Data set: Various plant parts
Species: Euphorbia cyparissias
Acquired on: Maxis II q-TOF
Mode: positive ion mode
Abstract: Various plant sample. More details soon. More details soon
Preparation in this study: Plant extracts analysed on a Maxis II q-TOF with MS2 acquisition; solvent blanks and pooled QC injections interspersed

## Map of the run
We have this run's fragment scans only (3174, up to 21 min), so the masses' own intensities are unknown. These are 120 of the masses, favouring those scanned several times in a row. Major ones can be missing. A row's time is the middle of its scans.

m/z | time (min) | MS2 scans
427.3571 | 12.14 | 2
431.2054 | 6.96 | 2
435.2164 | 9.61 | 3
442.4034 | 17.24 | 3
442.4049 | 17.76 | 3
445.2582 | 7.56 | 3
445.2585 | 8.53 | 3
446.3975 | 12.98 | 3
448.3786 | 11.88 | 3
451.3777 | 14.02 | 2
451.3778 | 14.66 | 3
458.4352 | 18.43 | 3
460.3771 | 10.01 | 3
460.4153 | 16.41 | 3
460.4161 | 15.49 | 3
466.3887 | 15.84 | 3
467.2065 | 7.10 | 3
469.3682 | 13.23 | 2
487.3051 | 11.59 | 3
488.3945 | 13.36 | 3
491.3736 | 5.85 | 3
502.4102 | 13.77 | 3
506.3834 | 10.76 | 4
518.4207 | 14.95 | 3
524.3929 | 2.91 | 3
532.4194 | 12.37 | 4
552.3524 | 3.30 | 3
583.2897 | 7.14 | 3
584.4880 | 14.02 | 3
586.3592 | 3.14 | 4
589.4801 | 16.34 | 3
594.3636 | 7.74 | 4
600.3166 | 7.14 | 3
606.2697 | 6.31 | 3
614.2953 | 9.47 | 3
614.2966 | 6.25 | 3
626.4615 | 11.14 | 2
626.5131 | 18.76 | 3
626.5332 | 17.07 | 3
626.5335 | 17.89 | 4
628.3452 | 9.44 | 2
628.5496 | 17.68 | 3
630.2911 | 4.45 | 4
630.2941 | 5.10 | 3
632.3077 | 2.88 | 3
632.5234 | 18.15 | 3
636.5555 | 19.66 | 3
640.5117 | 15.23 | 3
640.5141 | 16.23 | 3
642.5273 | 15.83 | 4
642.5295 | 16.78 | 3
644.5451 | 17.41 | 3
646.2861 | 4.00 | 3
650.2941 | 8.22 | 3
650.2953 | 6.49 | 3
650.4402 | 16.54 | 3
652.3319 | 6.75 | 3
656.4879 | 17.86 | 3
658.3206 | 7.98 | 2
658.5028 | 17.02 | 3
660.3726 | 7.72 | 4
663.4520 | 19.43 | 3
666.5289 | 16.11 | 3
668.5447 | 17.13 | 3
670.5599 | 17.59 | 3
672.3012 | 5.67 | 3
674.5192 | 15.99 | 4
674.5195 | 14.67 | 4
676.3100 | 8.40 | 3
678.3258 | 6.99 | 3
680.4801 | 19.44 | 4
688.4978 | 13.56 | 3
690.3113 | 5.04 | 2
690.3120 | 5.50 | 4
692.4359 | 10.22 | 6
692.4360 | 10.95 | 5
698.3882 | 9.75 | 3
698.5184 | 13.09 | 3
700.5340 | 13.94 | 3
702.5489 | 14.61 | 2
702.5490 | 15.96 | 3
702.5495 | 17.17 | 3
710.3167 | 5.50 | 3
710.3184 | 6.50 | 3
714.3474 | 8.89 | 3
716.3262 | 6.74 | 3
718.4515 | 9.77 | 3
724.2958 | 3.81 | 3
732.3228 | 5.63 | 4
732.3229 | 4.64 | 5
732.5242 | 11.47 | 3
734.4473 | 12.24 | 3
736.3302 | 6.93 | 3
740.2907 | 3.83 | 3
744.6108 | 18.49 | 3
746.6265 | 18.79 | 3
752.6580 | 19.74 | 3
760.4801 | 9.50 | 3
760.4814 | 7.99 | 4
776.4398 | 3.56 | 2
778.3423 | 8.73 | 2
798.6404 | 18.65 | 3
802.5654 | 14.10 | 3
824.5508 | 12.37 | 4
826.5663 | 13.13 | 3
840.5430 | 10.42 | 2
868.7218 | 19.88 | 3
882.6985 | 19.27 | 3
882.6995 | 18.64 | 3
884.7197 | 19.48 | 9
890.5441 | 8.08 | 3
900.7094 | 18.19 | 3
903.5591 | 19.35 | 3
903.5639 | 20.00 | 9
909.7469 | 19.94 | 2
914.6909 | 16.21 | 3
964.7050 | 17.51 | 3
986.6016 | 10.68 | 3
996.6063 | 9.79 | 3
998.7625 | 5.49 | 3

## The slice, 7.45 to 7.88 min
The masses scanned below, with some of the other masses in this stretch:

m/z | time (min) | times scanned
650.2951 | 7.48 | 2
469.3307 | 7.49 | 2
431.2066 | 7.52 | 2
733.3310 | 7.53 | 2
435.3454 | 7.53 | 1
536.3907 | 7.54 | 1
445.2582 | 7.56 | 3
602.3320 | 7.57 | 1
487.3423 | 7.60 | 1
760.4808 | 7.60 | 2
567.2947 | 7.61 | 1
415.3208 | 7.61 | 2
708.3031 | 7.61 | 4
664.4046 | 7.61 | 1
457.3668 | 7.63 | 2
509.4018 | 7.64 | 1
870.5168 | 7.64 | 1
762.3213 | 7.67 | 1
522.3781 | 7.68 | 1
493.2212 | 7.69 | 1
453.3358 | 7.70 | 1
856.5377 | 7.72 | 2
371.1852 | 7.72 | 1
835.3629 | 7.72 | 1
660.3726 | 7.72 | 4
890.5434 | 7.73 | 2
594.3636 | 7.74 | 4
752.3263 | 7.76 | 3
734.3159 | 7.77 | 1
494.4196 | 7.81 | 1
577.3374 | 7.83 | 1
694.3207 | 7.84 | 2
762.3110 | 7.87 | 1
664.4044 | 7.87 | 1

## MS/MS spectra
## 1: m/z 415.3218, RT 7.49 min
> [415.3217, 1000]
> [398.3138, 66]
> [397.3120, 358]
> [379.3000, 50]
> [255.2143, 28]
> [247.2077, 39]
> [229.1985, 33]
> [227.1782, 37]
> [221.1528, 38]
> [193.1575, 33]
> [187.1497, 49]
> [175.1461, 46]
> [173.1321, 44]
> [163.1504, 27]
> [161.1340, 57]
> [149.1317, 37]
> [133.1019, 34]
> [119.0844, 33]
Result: Composition C27H43O3+; not identified further.
Peak formulas, by exact mass:
m/z 415.3217 C27H43O3+ (precursor)
m/z 397.3120 C27H41O2+ (loss of H2O)
m/z 379.3000 C27H39O+ (loss of 2 H2O)
m/z 247.2077 C17H27O+ (loss of C10H16O2)
m/z 227.1782 C17H23+ (loss of C10H20O3)
m/z 221.1528 C14H21O2+ (loss of C13H22O)
m/z 193.1575 C13H21O+
m/z 187.1497 C14H19+
m/z 175.1461 C13H19+
m/z 173.1321 C13H17+
m/z 161.1340 C12H17+
m/z 149.1317 C11H17+
m/z 119.0844 C9H11+

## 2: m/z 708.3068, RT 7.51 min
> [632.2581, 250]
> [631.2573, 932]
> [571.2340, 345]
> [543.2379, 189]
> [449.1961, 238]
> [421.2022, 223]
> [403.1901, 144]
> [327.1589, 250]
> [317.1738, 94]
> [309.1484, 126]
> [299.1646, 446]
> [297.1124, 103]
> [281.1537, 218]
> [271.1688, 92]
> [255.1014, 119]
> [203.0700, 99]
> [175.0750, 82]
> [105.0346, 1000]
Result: Likely formula C38H42O12 ([M+NH4]+, ion C38H46NO12+). A better scan would help confirm this.
Peak formulas, by exact mass:
m/z 631.2573 C36H39O10+ (loss of C2H7NO2)
m/z 571.2340 C34H35O8+ (loss of C4H11NO4)
m/z 403.1901 C26H27O4+
m/z 327.1589 C20H23O4+
m/z 317.1738 C19H25O4+
m/z 309.1484 C20H21O3+
m/z 299.1646 C19H23O3+
m/z 297.1124 C18H17O4+
m/z 281.1537 C19H21O2+
m/z 271.1688 C18H23O2+
m/z 255.1014 C16H15O3+
m/z 203.0700 C12H11O3+
m/z 175.0750 C11H11O2+
m/z 105.0346 C7H5O+

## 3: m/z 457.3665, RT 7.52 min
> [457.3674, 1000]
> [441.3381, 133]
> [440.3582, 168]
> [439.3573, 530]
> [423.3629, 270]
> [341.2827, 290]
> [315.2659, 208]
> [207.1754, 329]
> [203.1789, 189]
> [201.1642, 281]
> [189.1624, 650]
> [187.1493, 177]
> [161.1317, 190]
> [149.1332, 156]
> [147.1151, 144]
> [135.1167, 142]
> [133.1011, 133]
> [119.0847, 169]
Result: Composition C30H49O3+; not identified further.
Peak formulas, by exact mass:
m/z 457.3674 C30H49O3+ (precursor)
m/z 441.3381 C29H45O3+ (loss of CH4)
m/z 439.3573 C30H47O2+ (loss of H2O)
m/z 341.2827 C24H37O+ (loss of C6H12O2)
m/z 315.2659 C22H35O+ (loss of C8H14O2)
m/z 207.1754 C14H23O+
m/z 203.1789 C15H23+
m/z 201.1642 C15H21+
m/z 189.1624 C14H21+
m/z 187.1493 C14H19+
m/z 161.1317 C12H17+
m/z 149.1332 C11H17+
m/z 147.1151 C11H15+
m/z 135.1167 C10H15+
m/z 119.0847 C9H11+

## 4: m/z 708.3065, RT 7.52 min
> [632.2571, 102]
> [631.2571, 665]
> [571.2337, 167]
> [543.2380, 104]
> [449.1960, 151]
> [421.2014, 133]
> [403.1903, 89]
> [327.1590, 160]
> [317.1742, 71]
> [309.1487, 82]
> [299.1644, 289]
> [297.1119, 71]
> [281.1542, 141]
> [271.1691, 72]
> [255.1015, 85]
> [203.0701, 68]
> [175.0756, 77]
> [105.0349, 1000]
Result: Likely formula C38H42O12 ([M+NH4]+, ion C38H46NO12+).
Peak formulas, by exact mass:
m/z 631.2571 C36H39O10+ (loss of C2H7NO2)
m/z 571.2337 C34H35O8+ (loss of C4H11NO4)
m/z 403.1903 C26H27O4+
m/z 327.1590 C20H23O4+
m/z 317.1742 C19H25O4+
m/z 309.1487 C20H21O3+
m/z 299.1644 C19H23O3+
m/z 297.1119 C18H17O4+
m/z 281.1542 C19H21O2+
m/z 271.1691 C18H23O2+
m/z 255.1015 C16H15O3+
m/z 203.0701 C12H11O3+
m/z 175.0756 C11H11O2+
m/z 105.0349 C7H5O+

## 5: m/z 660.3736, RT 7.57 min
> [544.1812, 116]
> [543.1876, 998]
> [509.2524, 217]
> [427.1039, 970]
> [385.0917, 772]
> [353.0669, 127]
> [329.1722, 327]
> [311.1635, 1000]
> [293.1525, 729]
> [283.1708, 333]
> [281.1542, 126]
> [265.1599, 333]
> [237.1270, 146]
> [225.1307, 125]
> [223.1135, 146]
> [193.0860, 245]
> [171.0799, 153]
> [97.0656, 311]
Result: Best ion formula, uncertain: C36H54NO10+.
Peak formulas, by exact mass:
m/z 353.0669 C19H13O7+
m/z 329.1722 C20H25O4+
m/z 311.1635 C20H23O3+
m/z 293.1525 C20H21O2+
m/z 283.1708 C19H23O2+
m/z 281.1542 C19H21O2+
m/z 265.1599 C19H21O+
m/z 237.1270 C17H17O+
m/z 225.1307 C9H21O6+
m/z 223.1135 C16H15O+
m/z 193.0860 C11H13O3+
m/z 171.0799 C12H11O+
m/z 97.0656 C6H9O+
Chance of each structure for C36H53NO10 [M+H]+:
CC=CC=CC1OC(O)(C(CC)C(=O)NCC=CC=C(C)C(OC)C(C)C2CC(O)C(C=CC=CC=CC(=O)O)O2)CC(O)C1(C)O, p=0.17
CC=CC=CC1OC(O)(C(C)C(=O)NCC=CC=C(C)C(OC)C(C)C2CC(O)C(C=CC=CC=CC(=O)O)O2)C(O)C(O)C1(C)C, p=0.05
not listed, p=0.78

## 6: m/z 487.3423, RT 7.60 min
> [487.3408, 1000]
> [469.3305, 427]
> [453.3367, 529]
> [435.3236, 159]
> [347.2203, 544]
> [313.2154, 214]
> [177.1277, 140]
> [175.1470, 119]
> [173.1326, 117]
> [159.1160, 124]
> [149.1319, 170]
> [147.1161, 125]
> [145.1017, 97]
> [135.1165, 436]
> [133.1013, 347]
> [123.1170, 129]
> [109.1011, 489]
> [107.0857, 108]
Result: Composition C30H47O5+; not identified further.
Peak formulas, by exact mass:
m/z 487.3408 C30H47O5+ (precursor)
m/z 469.3305 C30H45O4+ (loss of H2O)
m/z 347.2203 C21H31O4+ (loss of C9H16O)
m/z 313.2154 C21H29O2+ (loss of C9H18O3)
m/z 177.1277 C12H17O+
m/z 175.1470 C13H19+
m/z 173.1326 C13H17+
m/z 159.1160 C12H15+
m/z 149.1319 C11H17+
m/z 147.1161 C11H15+
m/z 145.1017 C11H13+
m/z 135.1165 C10H15+
m/z 123.1170 C9H15+
m/z 109.1011 C8H13+
m/z 107.0857 C8H11+

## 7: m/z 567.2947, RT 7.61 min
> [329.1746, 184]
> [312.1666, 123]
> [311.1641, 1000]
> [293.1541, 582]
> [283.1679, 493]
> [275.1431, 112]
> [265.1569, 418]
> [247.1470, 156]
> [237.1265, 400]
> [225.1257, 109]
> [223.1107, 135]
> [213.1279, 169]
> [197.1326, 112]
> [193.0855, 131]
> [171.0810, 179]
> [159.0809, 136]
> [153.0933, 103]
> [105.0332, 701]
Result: Likely formula C33H42O8 ([M+H]+, ion C33H43O8+).
Peak formulas, by exact mass:
m/z 329.1746 C20H25O4+
m/z 311.1641 C20H23O3+
m/z 293.1541 C20H21O2+
m/z 283.1679 C19H23O2+
m/z 275.1431 C20H19O+
m/z 265.1569 C19H21O+
m/z 247.1470 C19H19+
m/z 237.1265 C17H17O+
m/z 225.1257 C16H17O+
m/z 223.1107 C16H15O+
m/z 213.1279 C15H17O+
m/z 197.1326 C15H17+
m/z 193.0855 C11H13O3+
m/z 171.0810 C12H11O+
m/z 159.0809 C11H11O+
m/z 105.0332 C7H5O+

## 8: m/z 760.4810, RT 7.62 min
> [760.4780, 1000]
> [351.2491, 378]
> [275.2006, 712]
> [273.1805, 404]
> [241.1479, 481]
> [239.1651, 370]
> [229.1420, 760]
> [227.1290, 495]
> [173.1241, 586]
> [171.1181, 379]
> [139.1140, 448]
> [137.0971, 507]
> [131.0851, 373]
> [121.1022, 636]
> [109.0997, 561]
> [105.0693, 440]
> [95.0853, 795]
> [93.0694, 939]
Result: Best ion formula, uncertain: C39H70NO13+. A better scan would help confirm this.
Peak formulas, by exact mass:
m/z 760.4780 C39H70NO13+ (precursor)
m/z 351.2491 C21H35O4+
m/z 275.2006 C18H27O2+
m/z 239.1651 C14H23O3+
m/z 229.1420 C12H21O4+
m/z 227.1290 C12H19O4+
m/z 171.1181 C13H15+
m/z 137.0971 C9H13O+
m/z 131.0851 C10H11+
m/z 109.0997 C8H13+
m/z 105.0693 C8H9+
m/z 95.0853 C7H11+
m/z 93.0694 C7H9+

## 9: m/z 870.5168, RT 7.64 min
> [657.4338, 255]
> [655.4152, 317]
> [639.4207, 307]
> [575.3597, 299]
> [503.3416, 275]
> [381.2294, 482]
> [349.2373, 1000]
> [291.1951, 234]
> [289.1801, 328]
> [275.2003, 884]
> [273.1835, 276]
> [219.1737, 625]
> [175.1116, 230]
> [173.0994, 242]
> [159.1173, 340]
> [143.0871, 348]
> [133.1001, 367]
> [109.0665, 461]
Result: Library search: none. Formula: undetermined.

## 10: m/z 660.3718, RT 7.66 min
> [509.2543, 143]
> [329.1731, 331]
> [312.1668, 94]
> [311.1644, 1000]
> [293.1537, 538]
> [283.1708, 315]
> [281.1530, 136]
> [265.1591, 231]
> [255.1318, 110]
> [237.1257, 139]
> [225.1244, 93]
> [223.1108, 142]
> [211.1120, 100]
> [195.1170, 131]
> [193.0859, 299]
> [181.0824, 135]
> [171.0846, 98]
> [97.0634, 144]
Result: Best ion formula, uncertain: C36H54NO10+.
Peak formulas, by exact mass:
m/z 329.1731 C20H25O4+
m/z 311.1644 C20H23O3+
m/z 293.1537 C20H21O2+
m/z 283.1708 C19H23O2+
m/z 281.1530 C19H21O2+
m/z 265.1591 C19H21O+
m/z 237.1257 C17H17O+
m/z 225.1244 C16H17O+
m/z 223.1108 C16H15O+
m/z 211.1120 C15H15O+
m/z 195.1170 C15H15+
m/z 193.0859 C11H13O3+
m/z 97.0634 C6H9O+

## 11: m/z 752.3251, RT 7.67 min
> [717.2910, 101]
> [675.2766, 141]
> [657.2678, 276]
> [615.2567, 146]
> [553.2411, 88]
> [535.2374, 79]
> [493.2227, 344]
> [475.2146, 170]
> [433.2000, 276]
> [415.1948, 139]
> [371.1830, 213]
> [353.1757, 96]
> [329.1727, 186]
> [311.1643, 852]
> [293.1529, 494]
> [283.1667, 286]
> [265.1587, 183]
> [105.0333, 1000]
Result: Likely formula C40H46O13 ([M+NH4]+, ion C40H50NO13+).
Peak formulas, by exact mass:
m/z 717.2910 C40H45O12+ (loss of H2O + NH3)
m/z 675.2766 C38H43O11+ (loss of C2H7NO2)
m/z 657.2678 C38H41O10+
m/z 615.2567 C36H39O9+ (loss of C4H11NO4)
m/z 553.2411 C31H37O9+ (loss of C9H13NO4)
m/z 433.2000 C27H29O5+
m/z 415.1948 C20H31O9+
m/z 329.1727 C20H25O4+
m/z 311.1643 C20H23O3+
m/z 293.1529 C20H21O2+
m/z 283.1667 C19H23O2+
m/z 265.1587 C19H21O+
m/z 105.0333 C7H5O+

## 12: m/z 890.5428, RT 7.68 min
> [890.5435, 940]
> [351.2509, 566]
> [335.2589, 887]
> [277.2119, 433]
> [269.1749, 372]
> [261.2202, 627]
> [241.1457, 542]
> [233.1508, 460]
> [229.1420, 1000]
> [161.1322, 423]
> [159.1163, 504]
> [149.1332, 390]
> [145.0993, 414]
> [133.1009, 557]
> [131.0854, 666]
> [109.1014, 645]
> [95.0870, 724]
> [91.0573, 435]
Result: Best ion formula, uncertain: C45H80NO16+.
Peak formulas, by exact mass:
m/z 890.5435 C45H80NO16+ (precursor)
m/z 351.2509 C21H35O4+
m/z 335.2589 C21H35O3+
m/z 269.1749 C15H25O4+
m/z 261.2202 C18H29O+
m/z 233.1508 C15H21O2+
m/z 229.1420 C12H21O4+
m/z 161.1322 C12H17+
m/z 159.1163 C12H15+
m/z 149.1332 C11H17+
m/z 145.0993 C11H13+
m/z 131.0854 C10H11+
m/z 109.1014 C8H13+
m/z 95.0870 C7H11+

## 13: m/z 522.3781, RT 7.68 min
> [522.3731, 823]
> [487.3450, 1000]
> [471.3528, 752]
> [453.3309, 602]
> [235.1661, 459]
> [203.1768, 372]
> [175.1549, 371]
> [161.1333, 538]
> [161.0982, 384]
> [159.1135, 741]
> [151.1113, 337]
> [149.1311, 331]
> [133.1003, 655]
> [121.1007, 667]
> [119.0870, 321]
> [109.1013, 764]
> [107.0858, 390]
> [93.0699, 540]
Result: Best ion formula, uncertain: C30H52NO6+.
Peak formulas, by exact mass:
m/z 522.3731 C30H52NO6+ (precursor)
m/z 487.3450 C30H47O5+ (loss of H2O + NH3)
m/z 235.1661 C15H23O2+
m/z 203.1768 C15H23+
m/z 161.1333 C12H17+
m/z 151.1113 C10H15O+
m/z 149.1311 C11H17+
m/z 119.0870 C9H11+
m/z 109.1013 C8H13+
m/z 107.0858 C8H11+
m/z 93.0699 C7H9+

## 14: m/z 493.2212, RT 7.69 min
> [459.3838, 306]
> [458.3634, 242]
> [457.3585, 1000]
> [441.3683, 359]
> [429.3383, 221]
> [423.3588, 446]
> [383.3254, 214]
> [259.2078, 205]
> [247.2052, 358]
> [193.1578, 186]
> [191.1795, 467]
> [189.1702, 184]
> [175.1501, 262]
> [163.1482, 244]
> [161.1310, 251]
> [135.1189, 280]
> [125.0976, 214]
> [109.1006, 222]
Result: Best ion formula, uncertain: C29H33O7+. A better scan would help confirm this. Some main peaks are unassigned, so the spectrum may be mixed.

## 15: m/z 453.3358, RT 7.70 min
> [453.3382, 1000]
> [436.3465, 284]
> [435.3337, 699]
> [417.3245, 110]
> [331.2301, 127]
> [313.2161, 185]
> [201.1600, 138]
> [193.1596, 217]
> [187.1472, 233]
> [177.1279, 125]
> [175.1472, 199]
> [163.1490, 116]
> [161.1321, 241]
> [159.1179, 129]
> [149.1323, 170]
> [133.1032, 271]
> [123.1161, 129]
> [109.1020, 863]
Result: Composition C30H45O3+; not identified further.
Peak formulas, by exact mass:
m/z 453.3382 C30H45O3+ (precursor)
m/z 313.2161 C21H29O2+ (loss of C9H16O)
m/z 193.1596 C13H21O+
m/z 187.1472 C14H19+
m/z 177.1279 C12H17O+
m/z 175.1472 C13H19+
m/z 163.1490 C12H19+
m/z 161.1321 C12H17+
m/z 159.1179 C12H15+
m/z 149.1323 C11H17+
m/z 123.1161 C9H15+
m/z 109.1020 C8H13+

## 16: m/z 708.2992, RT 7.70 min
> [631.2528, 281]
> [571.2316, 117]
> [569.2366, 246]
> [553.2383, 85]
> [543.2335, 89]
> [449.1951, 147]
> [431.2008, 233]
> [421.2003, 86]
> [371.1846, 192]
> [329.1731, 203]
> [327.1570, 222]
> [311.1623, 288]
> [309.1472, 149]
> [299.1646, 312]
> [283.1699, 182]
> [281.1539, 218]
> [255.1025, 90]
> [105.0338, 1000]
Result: Composition C38H46NO12+; not identified further. A better scan would help confirm this.
Peak formulas, by exact mass:
m/z 631.2528 C36H39O10+ (loss of C2H7NO2)
m/z 571.2316 C34H35O8+ (loss of C4H11NO4)
m/z 569.2366 C31H37O10+ (loss of C7H9NO2)
m/z 553.2383 C31H37O9+ (loss of C7H9NO3)
m/z 543.2335 C33H35O7+ (loss of C5H11NO5)
m/z 449.1951 C27H29O6+
m/z 421.2003 C26H29O5+
m/z 371.1846 C22H27O5+
m/z 329.1731 C20H25O4+
m/z 327.1570 C20H23O4+
m/z 311.1623 C20H23O3+
m/z 309.1472 C20H21O3+
m/z 299.1646 C19H23O3+
m/z 283.1699 C19H23O2+
m/z 281.1539 C19H21O2+
m/z 255.1025 C16H15O3+
m/z 105.0338 C7H5O+

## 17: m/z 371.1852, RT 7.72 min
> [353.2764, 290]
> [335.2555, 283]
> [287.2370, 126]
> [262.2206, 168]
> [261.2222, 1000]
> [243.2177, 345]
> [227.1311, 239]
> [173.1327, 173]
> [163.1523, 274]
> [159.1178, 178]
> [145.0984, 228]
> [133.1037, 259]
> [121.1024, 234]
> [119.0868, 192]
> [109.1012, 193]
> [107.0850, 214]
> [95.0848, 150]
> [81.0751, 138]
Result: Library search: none. Formula: undetermined.

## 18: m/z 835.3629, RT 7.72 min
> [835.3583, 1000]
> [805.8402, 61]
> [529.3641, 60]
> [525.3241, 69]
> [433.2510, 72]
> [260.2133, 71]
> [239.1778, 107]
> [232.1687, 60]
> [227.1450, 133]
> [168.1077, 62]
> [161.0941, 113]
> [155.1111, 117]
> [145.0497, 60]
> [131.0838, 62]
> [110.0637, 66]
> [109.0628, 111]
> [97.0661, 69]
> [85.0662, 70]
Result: Composition C44H55N2O14+; not identified further. Another ion of the same compound would help confirm this.
Peak formulas, by exact mass:
m/z 835.3583 C44H55N2O14+ (precursor)
m/z 239.1778 C18H23+
m/z 232.1687 C15H22NO+
m/z 227.1450 C16H19O+
m/z 161.0941 C11H13O+
m/z 145.0497 C6H9O4+
m/z 131.0838 C10H11+
m/z 109.0628 C7H9O+
m/z 97.0661 C6H9O+
m/z 85.0662 C5H9O+

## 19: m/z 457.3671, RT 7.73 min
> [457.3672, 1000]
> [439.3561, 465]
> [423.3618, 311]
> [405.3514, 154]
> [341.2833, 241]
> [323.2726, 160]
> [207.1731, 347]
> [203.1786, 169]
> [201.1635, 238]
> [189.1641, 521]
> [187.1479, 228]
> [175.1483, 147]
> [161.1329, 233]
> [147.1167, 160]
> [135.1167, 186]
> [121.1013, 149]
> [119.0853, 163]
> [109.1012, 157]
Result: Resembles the [M+H-H2O]+ spectrum of Protopanaxatriol (CC(C)=CCCC(C)(O)C1CCC2(C)C1C(O)CC1C3(C)CCC(O)C(C)(C)C3C(O)CC12C, m/z 459.3833); the precursor differs by -H2. (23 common, 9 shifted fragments) Ion formula C30H49O3+. The link is tentative.
Peak formulas, by exact mass:
m/z 457.3672 C30H49O3+ (precursor)
m/z 439.3561 C30H47O2+ (loss of H2O)
m/z 207.1731 C14H23O+
m/z 203.1786 C15H23+
m/z 201.1635 C15H21+
m/z 189.1641 C14H21+
m/z 187.1479 C14H19+
m/z 175.1483 C13H19+
m/z 161.1329 C12H17+
m/z 147.1167 C11H15+
m/z 135.1167 C10H15+
m/z 119.0853 C9H11+
m/z 109.1012 C8H13+

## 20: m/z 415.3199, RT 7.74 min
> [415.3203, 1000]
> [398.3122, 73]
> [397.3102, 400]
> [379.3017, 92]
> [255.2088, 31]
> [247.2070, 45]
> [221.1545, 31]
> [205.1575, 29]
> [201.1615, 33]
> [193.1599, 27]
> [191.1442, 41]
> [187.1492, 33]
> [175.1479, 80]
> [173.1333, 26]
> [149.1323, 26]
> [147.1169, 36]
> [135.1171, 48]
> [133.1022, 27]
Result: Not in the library, but it fragments like 9-acetyl-17-hydroxy-10,14-dimethyl-20-oxahexacyclo[11.9.0.0<2,10>.0<4,9>.0<14, 19>.0<19,21>]docosane (CC(=O)C12CCCCC1CC1C3CC4OC45CC(O)CCC5(C)C3CCC12C) offset by +28.0313 = +C2H4. 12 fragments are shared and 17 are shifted. Likely C27H42O3, observed as [M+H]+. Treat the relationship as a lead only.
Peak formulas, by exact mass:
m/z 415.3203 C27H43O3+ (precursor)
m/z 397.3102 C27H41O2+ (loss of H2O)
m/z 379.3017 C27H39O+ (loss of 2 H2O)
m/z 255.2088 C19H27+ (loss of C8H16O3)
m/z 221.1545 C14H21O2+ (loss of C13H22O)
m/z 205.1575 C14H21O+
m/z 201.1615 C15H21+
m/z 193.1599 C13H21O+
m/z 191.1442 C13H19O+
m/z 187.1492 C14H19+
m/z 175.1479 C13H19+
m/z 173.1333 C13H17+
m/z 149.1323 C11H17+
m/z 147.1169 C11H15+
m/z 135.1171 C10H15+

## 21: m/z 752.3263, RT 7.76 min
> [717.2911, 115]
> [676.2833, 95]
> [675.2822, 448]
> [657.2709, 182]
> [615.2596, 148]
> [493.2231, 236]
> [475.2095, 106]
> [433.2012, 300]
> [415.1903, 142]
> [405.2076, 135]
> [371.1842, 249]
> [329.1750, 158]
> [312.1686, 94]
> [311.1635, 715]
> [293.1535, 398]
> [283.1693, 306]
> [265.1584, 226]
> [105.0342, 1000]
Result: Likely formula C40H46O13 ([M+NH4]+, ion C40H50NO13+).
Peak formulas, by exact mass:
m/z 717.2911 C40H45O12+ (loss of H2O + NH3)
m/z 675.2822 C38H43O11+ (loss of C2H7NO2)
m/z 657.2709 C38H41O10+
m/z 615.2596 C36H39O9+ (loss of C4H11NO4)
m/z 475.2095 C29H31O6+
m/z 415.1903 C27H27O4+
m/z 371.1842 C22H27O5+
m/z 329.1750 C20H25O4+
m/z 311.1635 C20H23O3+
m/z 293.1535 C20H21O2+
m/z 283.1693 C19H23O2+
m/z 265.1584 C19H21O+
m/z 105.0342 C7H5O+

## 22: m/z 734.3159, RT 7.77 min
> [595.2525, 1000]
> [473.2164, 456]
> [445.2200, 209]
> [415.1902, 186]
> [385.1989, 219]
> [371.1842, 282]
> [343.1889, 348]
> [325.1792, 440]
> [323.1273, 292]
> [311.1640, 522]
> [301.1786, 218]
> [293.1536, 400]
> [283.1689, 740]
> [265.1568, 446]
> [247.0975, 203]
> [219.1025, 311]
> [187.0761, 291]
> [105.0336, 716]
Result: Tentatively C=C1C(OC(=O)c2ccccc2)C(OC(C)=O)C(=O)C(C)(C)C=CC(C)C(=O)C2(OC(C)=O)CC(C)C(OC(=O)c3ccccc3)C2C1OC(C)=O or a related isomer (C40H44O12, [M+NH4]+).
Peak formulas, by exact mass:
m/z 595.2525 C33H39O10+ (loss of C7H9NO2)
m/z 473.2164 C26H33O8+
m/z 415.1902 C27H27O4+
m/z 371.1842 C22H27O5+
m/z 343.1889 C21H27O4+
m/z 325.1792 C21H25O3+
m/z 323.1273 C20H19O4+
m/z 311.1640 C20H23O3+
m/z 301.1786 C19H25O3+
m/z 293.1536 C20H21O2+
m/z 283.1689 C19H23O2+
m/z 265.1568 C19H21O+
m/z 247.0975 C14H15O4+
m/z 219.1025 C13H15O3+
m/z 187.0761 C12H11O2+
m/z 105.0336 C7H5O+

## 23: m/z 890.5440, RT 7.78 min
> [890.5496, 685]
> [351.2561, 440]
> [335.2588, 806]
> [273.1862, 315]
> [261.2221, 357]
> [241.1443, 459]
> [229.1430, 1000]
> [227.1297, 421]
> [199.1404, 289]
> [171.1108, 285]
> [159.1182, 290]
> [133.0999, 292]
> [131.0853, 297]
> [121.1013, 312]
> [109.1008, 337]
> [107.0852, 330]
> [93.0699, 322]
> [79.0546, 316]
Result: Best ion formula, uncertain: C45H80NO16+.
Peak formulas, by exact mass:
m/z 890.5496 C45H80NO16+ (precursor)
m/z 335.2588 C21H35O3+
m/z 273.1862 C18H25O2+
m/z 261.2221 C18H29O+
m/z 241.1443 C13H21O4+
m/z 229.1430 C12H21O4+
m/z 159.1182 C12H15+
m/z 131.0853 C10H11+
m/z 109.1008 C8H13+
m/z 107.0852 C8H11+
m/z 93.0699 C7H9+
m/z 79.0546 C6H7+

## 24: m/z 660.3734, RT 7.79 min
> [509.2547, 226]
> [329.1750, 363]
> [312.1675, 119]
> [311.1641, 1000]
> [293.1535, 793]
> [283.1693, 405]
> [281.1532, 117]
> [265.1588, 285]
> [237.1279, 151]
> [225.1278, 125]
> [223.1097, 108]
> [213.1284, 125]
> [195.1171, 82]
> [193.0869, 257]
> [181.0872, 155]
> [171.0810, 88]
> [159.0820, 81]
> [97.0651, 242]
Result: Best ion formula, uncertain: C36H54NO10+.
Peak formulas, by exact mass:
m/z 329.1750 C20H25O4+
m/z 311.1641 C20H23O3+
m/z 293.1535 C20H21O2+
m/z 283.1693 C19H23O2+
m/z 281.1532 C19H21O2+
m/z 265.1588 C19H21O+
m/z 237.1279 C17H17O+
m/z 225.1278 C16H17O+
m/z 223.1097 C16H15O+
m/z 213.1284 C15H17O+
m/z 195.1171 C15H15+
m/z 193.0869 C11H13O3+
m/z 181.0872 C10H13O3+
m/z 171.0810 C12H11O+
m/z 97.0651 C6H9O+

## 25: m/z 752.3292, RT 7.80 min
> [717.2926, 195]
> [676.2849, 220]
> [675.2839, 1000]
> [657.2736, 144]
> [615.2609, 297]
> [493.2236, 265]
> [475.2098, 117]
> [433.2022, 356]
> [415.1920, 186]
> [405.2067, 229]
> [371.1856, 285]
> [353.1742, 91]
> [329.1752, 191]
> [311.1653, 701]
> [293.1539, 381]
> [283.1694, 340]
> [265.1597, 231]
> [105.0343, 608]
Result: Likely formula C40H46O13 ([M+NH4]+, ion C40H50NO13+).
Peak formulas, by exact mass:
m/z 717.2926 C40H45O12+ (loss of H2O + NH3)
m/z 675.2839 C38H43O11+ (loss of C2H7NO2)
m/z 657.2736 C38H41O10+
m/z 615.2609 C36H39O9+ (loss of C4H11NO4)
m/z 475.2098 C29H31O6+
m/z 371.1856 C22H27O5+
m/z 353.1742 C22H25O4+
m/z 329.1752 C20H25O4+
m/z 311.1653 C20H23O3+
m/z 293.1539 C20H21O2+
m/z 283.1694 C19H23O2+
m/z 265.1597 C19H21O+
m/z 105.0343 C7H5O+

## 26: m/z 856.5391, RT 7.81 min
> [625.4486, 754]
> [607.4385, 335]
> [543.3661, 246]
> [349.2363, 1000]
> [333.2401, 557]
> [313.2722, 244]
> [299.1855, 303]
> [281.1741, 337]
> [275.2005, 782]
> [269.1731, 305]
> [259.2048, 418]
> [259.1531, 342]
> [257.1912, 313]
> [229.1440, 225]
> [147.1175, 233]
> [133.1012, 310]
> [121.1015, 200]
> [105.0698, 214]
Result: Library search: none. Formula: undetermined.

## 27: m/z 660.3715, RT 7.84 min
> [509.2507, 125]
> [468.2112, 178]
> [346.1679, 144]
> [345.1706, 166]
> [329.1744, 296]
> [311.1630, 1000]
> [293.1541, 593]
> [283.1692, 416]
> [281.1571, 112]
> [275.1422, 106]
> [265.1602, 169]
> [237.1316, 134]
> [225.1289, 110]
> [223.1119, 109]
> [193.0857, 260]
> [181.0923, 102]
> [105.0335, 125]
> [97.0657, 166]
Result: Best ion formula, uncertain: C36H54NO10+.
Peak formulas, by exact mass:
m/z 345.1706 C20H25O5+
m/z 329.1744 C20H25O4+
m/z 311.1630 C20H23O3+
m/z 293.1541 C20H21O2+
m/z 283.1692 C19H23O2+
m/z 281.1571 C12H25O7+
m/z 275.1422 C20H19O+
m/z 265.1602 C19H21O+
m/z 237.1316 C10H21O6+
m/z 225.1289 C16H17O+
m/z 223.1119 C16H15O+
m/z 193.0857 C11H13O3+
m/z 105.0335 C7H5O+
m/z 97.0657 C6H9O+

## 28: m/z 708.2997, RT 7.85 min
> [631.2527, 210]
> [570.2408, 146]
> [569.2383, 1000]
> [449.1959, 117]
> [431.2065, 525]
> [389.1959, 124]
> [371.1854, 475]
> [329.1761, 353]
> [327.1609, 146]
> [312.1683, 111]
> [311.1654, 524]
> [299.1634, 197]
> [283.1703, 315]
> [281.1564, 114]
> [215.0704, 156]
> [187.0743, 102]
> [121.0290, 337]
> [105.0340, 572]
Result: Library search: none. Candidate ion formulas, none certain: C38H46NO12+, score 0.13.

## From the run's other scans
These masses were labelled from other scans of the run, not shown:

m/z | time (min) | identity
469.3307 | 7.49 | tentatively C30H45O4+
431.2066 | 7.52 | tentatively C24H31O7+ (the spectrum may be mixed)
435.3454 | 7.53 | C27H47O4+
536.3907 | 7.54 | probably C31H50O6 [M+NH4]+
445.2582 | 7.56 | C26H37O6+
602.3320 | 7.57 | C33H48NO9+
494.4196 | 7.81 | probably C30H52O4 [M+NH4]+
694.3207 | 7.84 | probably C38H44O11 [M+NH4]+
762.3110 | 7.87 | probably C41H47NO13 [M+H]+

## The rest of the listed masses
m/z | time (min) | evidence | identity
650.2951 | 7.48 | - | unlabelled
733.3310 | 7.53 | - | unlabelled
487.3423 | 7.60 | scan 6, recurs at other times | C30H47O5+ (perhaps background, or a peak's tail)
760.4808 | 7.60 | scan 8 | tentatively C39H70NO13+
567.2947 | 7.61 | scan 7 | probably C33H42O8 [M+H]+
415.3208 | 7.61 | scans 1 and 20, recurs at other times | probably C27H42O3 [M+H]+ (perhaps background, or a peak's tail)
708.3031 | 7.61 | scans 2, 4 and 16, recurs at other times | probably C38H42O12 [M+NH4]+ (perhaps background, or a peak's tail)
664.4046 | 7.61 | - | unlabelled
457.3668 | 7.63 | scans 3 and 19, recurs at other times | C30H49O3+ (perhaps background, or a peak's tail)
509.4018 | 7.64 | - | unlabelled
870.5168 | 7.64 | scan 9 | unlabelled
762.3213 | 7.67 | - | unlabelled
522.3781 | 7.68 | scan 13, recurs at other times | tentatively C30H52NO6+ (perhaps background, or a peak's tail)
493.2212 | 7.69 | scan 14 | tentatively C29H33O7+ (the spectrum may be mixed)
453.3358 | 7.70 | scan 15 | C30H45O3+
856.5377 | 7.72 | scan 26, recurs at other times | unlabelled (perhaps background, or a peak's tail)
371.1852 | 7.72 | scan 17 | unlabelled
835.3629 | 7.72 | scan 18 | probably C44H55N2O14+
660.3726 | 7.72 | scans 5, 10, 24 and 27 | tentatively C36H54NO10+
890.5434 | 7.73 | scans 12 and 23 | tentatively C45H80NO16+
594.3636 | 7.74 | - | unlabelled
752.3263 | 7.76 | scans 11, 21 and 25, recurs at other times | probably C40H46O13 [M+NH4]+ (perhaps background, or a peak's tail)
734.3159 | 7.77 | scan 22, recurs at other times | tentatively C=C1C(OC(=O)c2ccccc2)C(OC(C)=O)C(=O)C(C)(C)C=CC(C)C(=O)C2(OC(C)=O)CC(C)C(OC(=O)c3ccccc3)C2C1OC(C)=O or an isomer, C40H44O12 [M+NH4]+ (perhaps background, or a peak's tail)
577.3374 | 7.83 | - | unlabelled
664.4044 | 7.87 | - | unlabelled